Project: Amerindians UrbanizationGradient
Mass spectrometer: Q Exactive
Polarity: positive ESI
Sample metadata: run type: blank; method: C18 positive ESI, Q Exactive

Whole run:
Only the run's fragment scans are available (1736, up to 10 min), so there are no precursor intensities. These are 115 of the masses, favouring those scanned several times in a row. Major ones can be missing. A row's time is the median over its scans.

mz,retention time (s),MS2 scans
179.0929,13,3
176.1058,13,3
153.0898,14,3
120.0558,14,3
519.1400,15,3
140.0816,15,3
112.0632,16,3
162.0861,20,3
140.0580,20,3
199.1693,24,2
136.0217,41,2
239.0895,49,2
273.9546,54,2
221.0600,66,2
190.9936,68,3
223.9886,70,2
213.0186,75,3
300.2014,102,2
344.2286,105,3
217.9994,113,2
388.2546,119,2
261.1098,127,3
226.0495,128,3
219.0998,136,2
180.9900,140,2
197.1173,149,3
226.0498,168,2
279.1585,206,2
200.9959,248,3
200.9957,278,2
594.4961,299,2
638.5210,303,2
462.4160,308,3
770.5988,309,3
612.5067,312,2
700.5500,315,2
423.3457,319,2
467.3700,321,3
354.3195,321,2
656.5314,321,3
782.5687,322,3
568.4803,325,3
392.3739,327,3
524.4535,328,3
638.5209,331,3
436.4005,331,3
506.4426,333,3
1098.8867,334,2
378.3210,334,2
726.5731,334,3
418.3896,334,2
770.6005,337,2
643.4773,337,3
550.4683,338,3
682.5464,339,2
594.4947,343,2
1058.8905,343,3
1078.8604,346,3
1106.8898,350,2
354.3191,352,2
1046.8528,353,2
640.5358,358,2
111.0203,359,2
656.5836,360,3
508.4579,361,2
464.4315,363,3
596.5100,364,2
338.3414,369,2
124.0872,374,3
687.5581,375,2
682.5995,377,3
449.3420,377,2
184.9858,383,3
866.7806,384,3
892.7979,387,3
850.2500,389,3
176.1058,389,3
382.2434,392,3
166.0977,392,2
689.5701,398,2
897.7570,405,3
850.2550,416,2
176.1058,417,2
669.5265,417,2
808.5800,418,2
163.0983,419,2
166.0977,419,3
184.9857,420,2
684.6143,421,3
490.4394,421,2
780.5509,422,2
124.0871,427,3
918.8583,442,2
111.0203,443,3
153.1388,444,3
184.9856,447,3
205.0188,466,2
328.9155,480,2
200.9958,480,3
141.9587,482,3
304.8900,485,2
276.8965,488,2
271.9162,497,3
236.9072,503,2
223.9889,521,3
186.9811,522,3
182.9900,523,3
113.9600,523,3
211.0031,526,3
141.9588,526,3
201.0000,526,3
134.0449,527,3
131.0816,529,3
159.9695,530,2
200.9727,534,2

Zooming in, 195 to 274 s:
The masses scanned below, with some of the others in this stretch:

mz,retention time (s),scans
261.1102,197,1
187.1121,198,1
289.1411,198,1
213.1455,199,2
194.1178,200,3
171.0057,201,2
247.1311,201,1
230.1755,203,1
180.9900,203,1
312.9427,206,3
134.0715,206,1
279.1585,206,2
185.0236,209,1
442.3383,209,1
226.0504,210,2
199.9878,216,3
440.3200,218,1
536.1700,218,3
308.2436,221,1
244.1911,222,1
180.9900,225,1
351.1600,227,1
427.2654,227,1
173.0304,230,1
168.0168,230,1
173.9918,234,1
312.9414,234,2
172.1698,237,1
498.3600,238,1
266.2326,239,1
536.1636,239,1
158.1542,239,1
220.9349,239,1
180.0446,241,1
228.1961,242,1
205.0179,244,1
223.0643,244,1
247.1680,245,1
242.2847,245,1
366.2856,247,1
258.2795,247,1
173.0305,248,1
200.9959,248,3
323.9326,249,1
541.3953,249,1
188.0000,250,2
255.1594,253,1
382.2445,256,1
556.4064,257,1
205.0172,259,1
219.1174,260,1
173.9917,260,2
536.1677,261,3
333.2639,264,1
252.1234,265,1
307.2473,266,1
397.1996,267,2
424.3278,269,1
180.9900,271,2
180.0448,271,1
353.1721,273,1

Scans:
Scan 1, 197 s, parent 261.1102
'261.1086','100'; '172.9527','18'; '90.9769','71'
Ion formula probably C13H18NaO4+. Another ion of the same compound would help confirm this.

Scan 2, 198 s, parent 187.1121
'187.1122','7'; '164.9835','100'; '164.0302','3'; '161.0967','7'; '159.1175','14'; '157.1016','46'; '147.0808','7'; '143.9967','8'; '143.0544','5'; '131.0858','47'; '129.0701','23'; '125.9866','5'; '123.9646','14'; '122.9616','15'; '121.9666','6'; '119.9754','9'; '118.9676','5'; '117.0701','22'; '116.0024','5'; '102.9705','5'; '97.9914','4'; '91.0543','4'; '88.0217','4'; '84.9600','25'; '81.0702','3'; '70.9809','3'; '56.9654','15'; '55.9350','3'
Ion formula probably C13H15O+. A better scan would help confirm this. Much of the strong signal is not assigned to this ion.

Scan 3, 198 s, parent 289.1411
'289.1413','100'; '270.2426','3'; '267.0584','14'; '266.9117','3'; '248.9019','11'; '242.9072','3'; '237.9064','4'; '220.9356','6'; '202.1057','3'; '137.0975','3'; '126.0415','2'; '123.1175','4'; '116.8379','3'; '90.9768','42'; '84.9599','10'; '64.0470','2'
Ion formula probably C15H22NaO4+. Another ion of the same compound would help confirm this.

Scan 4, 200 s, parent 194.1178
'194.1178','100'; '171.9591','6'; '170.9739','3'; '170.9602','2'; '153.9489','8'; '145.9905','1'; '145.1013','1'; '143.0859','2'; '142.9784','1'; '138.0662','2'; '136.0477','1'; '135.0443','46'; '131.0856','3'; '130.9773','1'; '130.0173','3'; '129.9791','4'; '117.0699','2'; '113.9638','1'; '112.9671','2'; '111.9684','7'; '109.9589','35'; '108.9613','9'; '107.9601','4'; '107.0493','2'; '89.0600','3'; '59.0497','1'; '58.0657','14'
Ion C11H16NO2+, likely [M+H]+ of C11H15NO2; structure open.

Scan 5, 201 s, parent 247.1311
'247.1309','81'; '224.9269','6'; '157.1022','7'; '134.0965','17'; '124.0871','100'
Composition C13H20NaO3+; not identified further. Another ion of the same compound would help confirm this.
Peak formulas, by exact mass: 247.1309 = precursor; 157.1022 = C12H13+

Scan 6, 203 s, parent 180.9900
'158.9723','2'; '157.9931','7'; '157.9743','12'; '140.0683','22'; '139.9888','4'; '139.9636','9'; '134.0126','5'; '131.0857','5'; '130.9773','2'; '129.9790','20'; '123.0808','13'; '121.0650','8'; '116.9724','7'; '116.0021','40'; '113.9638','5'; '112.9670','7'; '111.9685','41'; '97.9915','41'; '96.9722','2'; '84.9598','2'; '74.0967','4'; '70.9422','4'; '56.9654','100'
Likely inorganic or metal-containing ion.

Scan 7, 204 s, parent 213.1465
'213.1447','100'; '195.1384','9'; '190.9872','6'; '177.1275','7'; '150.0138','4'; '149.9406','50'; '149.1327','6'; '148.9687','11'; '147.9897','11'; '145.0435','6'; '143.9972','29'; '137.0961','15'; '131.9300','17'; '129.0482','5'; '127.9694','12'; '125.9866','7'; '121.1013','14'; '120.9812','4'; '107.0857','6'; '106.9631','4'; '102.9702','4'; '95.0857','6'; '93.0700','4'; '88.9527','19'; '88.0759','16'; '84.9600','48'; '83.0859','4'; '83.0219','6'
No confident match or formula.

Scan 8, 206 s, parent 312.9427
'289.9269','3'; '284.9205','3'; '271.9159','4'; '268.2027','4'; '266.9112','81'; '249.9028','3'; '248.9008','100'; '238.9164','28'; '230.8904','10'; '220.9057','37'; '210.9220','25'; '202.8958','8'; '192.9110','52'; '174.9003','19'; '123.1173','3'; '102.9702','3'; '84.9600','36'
Likely inorganic or metal-containing ion.

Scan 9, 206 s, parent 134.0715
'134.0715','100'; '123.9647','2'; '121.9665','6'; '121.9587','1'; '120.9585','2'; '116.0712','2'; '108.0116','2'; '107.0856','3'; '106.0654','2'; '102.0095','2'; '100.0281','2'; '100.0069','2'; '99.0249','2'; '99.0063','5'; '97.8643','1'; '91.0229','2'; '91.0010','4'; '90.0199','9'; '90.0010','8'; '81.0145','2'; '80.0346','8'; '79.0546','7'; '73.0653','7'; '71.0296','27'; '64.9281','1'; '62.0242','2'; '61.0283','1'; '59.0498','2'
Ion C7H8N3+, likely [M+H]+ of C7H7N3; structure open.

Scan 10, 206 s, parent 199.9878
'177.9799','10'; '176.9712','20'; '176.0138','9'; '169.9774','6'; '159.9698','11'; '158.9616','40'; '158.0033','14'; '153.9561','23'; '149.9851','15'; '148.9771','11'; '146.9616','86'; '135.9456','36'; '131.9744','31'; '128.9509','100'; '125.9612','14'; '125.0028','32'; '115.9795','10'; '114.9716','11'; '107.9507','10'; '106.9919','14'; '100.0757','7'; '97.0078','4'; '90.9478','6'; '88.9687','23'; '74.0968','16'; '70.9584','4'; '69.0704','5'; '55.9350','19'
Likely inorganic or metal-containing ion.

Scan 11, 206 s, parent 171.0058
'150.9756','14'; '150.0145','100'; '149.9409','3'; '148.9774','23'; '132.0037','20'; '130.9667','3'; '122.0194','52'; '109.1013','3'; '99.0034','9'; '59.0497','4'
Ion formula probably C8H4NaO3+. Another ion of the same compound would help confirm this. Much of the strong signal is not assigned to this ion.

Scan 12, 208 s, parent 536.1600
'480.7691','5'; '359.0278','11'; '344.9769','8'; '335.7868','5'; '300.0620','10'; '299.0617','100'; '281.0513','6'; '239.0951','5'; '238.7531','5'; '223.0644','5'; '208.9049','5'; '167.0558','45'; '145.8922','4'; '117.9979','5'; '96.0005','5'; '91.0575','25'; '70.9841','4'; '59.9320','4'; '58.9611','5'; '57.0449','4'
Likely siloxane background ion.

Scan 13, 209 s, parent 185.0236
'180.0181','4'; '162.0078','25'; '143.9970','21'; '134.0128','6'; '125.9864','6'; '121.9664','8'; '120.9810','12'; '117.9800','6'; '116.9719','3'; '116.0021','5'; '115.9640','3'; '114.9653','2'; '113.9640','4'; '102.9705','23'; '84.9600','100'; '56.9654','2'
Reads as calcium adduct ion (CaC5H9N2O3+).

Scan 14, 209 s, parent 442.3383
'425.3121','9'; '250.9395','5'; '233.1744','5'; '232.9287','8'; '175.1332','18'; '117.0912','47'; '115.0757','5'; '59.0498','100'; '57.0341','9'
Likely PPG (7), CC(O)COC(C)COC(C)COC(C)COC(C)COC(C)COC(C)CO (C21H44O8, [M+NH4]+). Likely class: Organooxygen compounds.
Candidates for C21H44O8 [M+NH4]+, with the chance of each: 86% PPG (7), CC(O)COC(C)COC(C)COC(C)COC(C)COC(C)COC(C)CO; 3% CC(O)COCC(C)OCC(C)OCC(C)OCC(C)OCC(C)OCC(C)O; 11% something else
Peak formulas, by exact mass: 425.3121 = C21H45O8+ (loss of NH3); 233.1744 = C12H25O4+; 175.1332 = C9H19O3+; 117.0912 = C6H13O2+; 115.0757 = C6H11O2+; 59.0498 = C3H7O+; 57.0341 = C3H5O+

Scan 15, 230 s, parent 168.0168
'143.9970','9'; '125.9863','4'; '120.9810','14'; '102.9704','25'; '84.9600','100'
Likely inorganic or metal-containing ion.

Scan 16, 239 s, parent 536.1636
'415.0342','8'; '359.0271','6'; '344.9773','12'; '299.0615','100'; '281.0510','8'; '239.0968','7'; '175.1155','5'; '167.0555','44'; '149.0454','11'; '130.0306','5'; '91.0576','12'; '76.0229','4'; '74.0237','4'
Likely siloxane background ion.

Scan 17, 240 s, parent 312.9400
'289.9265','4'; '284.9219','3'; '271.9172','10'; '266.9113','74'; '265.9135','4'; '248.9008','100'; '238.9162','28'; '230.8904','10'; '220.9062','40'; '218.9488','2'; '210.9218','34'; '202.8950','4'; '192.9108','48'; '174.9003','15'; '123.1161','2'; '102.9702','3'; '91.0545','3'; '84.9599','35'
Likely inorganic or metal-containing ion.

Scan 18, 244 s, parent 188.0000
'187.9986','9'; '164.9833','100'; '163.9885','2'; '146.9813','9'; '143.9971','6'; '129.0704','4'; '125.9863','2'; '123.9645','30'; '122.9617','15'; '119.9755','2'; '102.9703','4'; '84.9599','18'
Likely inorganic or metal-containing ion.

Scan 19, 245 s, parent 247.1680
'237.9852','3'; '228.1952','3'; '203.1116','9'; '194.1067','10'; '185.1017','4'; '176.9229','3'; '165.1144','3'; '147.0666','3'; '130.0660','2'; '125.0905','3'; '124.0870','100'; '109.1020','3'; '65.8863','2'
Ion formula probably C16H23O2+. A better scan would help confirm this.

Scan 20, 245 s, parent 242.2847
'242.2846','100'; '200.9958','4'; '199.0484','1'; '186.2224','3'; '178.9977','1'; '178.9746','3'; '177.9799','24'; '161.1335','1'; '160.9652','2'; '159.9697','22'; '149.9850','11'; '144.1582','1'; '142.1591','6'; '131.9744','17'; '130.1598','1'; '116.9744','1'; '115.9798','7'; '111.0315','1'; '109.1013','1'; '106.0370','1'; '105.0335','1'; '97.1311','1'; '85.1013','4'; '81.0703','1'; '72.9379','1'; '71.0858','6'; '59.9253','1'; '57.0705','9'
Composition C16H36N+; not identified further.

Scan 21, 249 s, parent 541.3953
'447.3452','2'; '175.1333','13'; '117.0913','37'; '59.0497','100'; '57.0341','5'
Putatively PPG (9) (C27H56O10, [M+H]+): C(C)(COC(C)COC(C)COC(C)COC(C)CO)OCC(C)OCC(C)OCC(C)OCC(C)O.
Peak formulas, by exact mass: 175.1333 = C9H19O3+; 117.0913 = C6H13O2+; 59.0497 = C3H7O+; 57.0341 = C3H5O+

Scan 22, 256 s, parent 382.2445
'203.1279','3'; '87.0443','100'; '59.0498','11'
Low-mass fragments fit 87.0443 C4H7O2+, 59.0498 C3H7O+. Ranked ion formulas (unconfirmed): C17H36NO8+, score 0.48.

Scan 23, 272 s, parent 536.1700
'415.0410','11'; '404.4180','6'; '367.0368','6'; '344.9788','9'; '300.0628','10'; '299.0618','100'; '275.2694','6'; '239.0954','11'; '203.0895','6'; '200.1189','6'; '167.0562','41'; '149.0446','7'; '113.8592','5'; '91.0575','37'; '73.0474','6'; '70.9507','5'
Likely siloxane background ion.

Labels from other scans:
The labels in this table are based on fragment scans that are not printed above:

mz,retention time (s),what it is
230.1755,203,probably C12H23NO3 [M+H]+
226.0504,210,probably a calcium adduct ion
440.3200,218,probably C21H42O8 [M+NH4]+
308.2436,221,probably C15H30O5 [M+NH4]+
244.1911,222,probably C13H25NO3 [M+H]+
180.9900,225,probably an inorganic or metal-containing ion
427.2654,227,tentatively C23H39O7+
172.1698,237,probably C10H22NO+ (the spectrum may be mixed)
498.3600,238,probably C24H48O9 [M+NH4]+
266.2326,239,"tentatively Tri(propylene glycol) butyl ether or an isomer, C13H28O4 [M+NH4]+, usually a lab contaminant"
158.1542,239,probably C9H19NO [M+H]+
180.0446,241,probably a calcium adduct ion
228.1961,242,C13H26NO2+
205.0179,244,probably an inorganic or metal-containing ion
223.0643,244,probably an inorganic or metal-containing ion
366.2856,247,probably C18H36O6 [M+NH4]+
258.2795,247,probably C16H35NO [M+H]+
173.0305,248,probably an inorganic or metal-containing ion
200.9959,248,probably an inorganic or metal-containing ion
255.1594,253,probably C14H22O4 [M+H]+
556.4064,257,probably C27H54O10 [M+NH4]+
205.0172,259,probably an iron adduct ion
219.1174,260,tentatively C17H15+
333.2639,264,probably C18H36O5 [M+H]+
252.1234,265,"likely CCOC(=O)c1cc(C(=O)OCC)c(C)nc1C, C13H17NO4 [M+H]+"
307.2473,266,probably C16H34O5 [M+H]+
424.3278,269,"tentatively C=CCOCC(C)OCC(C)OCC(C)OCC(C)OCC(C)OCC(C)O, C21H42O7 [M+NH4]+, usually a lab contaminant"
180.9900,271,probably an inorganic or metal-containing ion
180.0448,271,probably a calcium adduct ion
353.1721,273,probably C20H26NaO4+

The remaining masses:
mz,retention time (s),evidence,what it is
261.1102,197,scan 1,tentatively C13H18NaO4+
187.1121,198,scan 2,tentatively C13H15O+ (the spectrum may be mixed)
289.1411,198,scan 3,tentatively C15H22NaO4+
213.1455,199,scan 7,unknown
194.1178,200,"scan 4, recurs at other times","probably C11H15NO2 [M+H]+ (perhaps background, or a peak's tail)"
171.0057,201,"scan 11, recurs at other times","tentatively C8H4NaO3+ (the spectrum may be mixed) (perhaps background, or a peak's tail)"
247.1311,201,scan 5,probably C13H20NaO3+
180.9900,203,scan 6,probably an inorganic or metal-containing ion
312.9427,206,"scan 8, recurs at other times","probably an inorganic or metal-containing ion (perhaps background, or a peak's tail)"
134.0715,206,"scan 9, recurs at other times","probably C7H7N3 [M+H]+ (perhaps background, or a peak's tail)"
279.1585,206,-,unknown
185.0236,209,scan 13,probably a calcium adduct ion
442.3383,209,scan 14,"likely PPG (7), C21H44O8 [M+NH4]+, usually a lab contaminant"
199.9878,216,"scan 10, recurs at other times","probably an inorganic or metal-containing ion (perhaps background, or a peak's tail)"
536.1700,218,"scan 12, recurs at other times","probably a siloxane background ion (perhaps background, or a peak's tail)"
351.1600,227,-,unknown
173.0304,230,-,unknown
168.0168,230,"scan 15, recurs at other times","probably an inorganic or metal-containing ion (perhaps background, or a peak's tail)"
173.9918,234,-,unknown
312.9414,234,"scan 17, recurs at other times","probably an inorganic or metal-containing ion (perhaps background, or a peak's tail)"
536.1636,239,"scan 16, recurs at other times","probably a siloxane background ion (perhaps background, or a peak's tail)"
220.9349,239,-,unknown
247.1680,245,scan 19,tentatively C16H23O2+
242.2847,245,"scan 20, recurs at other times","probably C16H36N+ (perhaps background, or a peak's tail)"
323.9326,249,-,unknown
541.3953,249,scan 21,"putatively PPG (9), C27H56O10 [M+H]+, usually a lab contaminant"
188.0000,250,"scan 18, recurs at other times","probably an inorganic or metal-containing ion (perhaps background, or a peak's tail)"
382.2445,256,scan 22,unknown
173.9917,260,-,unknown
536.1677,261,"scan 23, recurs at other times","probably a siloxane background ion (perhaps background, or a peak's tail)"
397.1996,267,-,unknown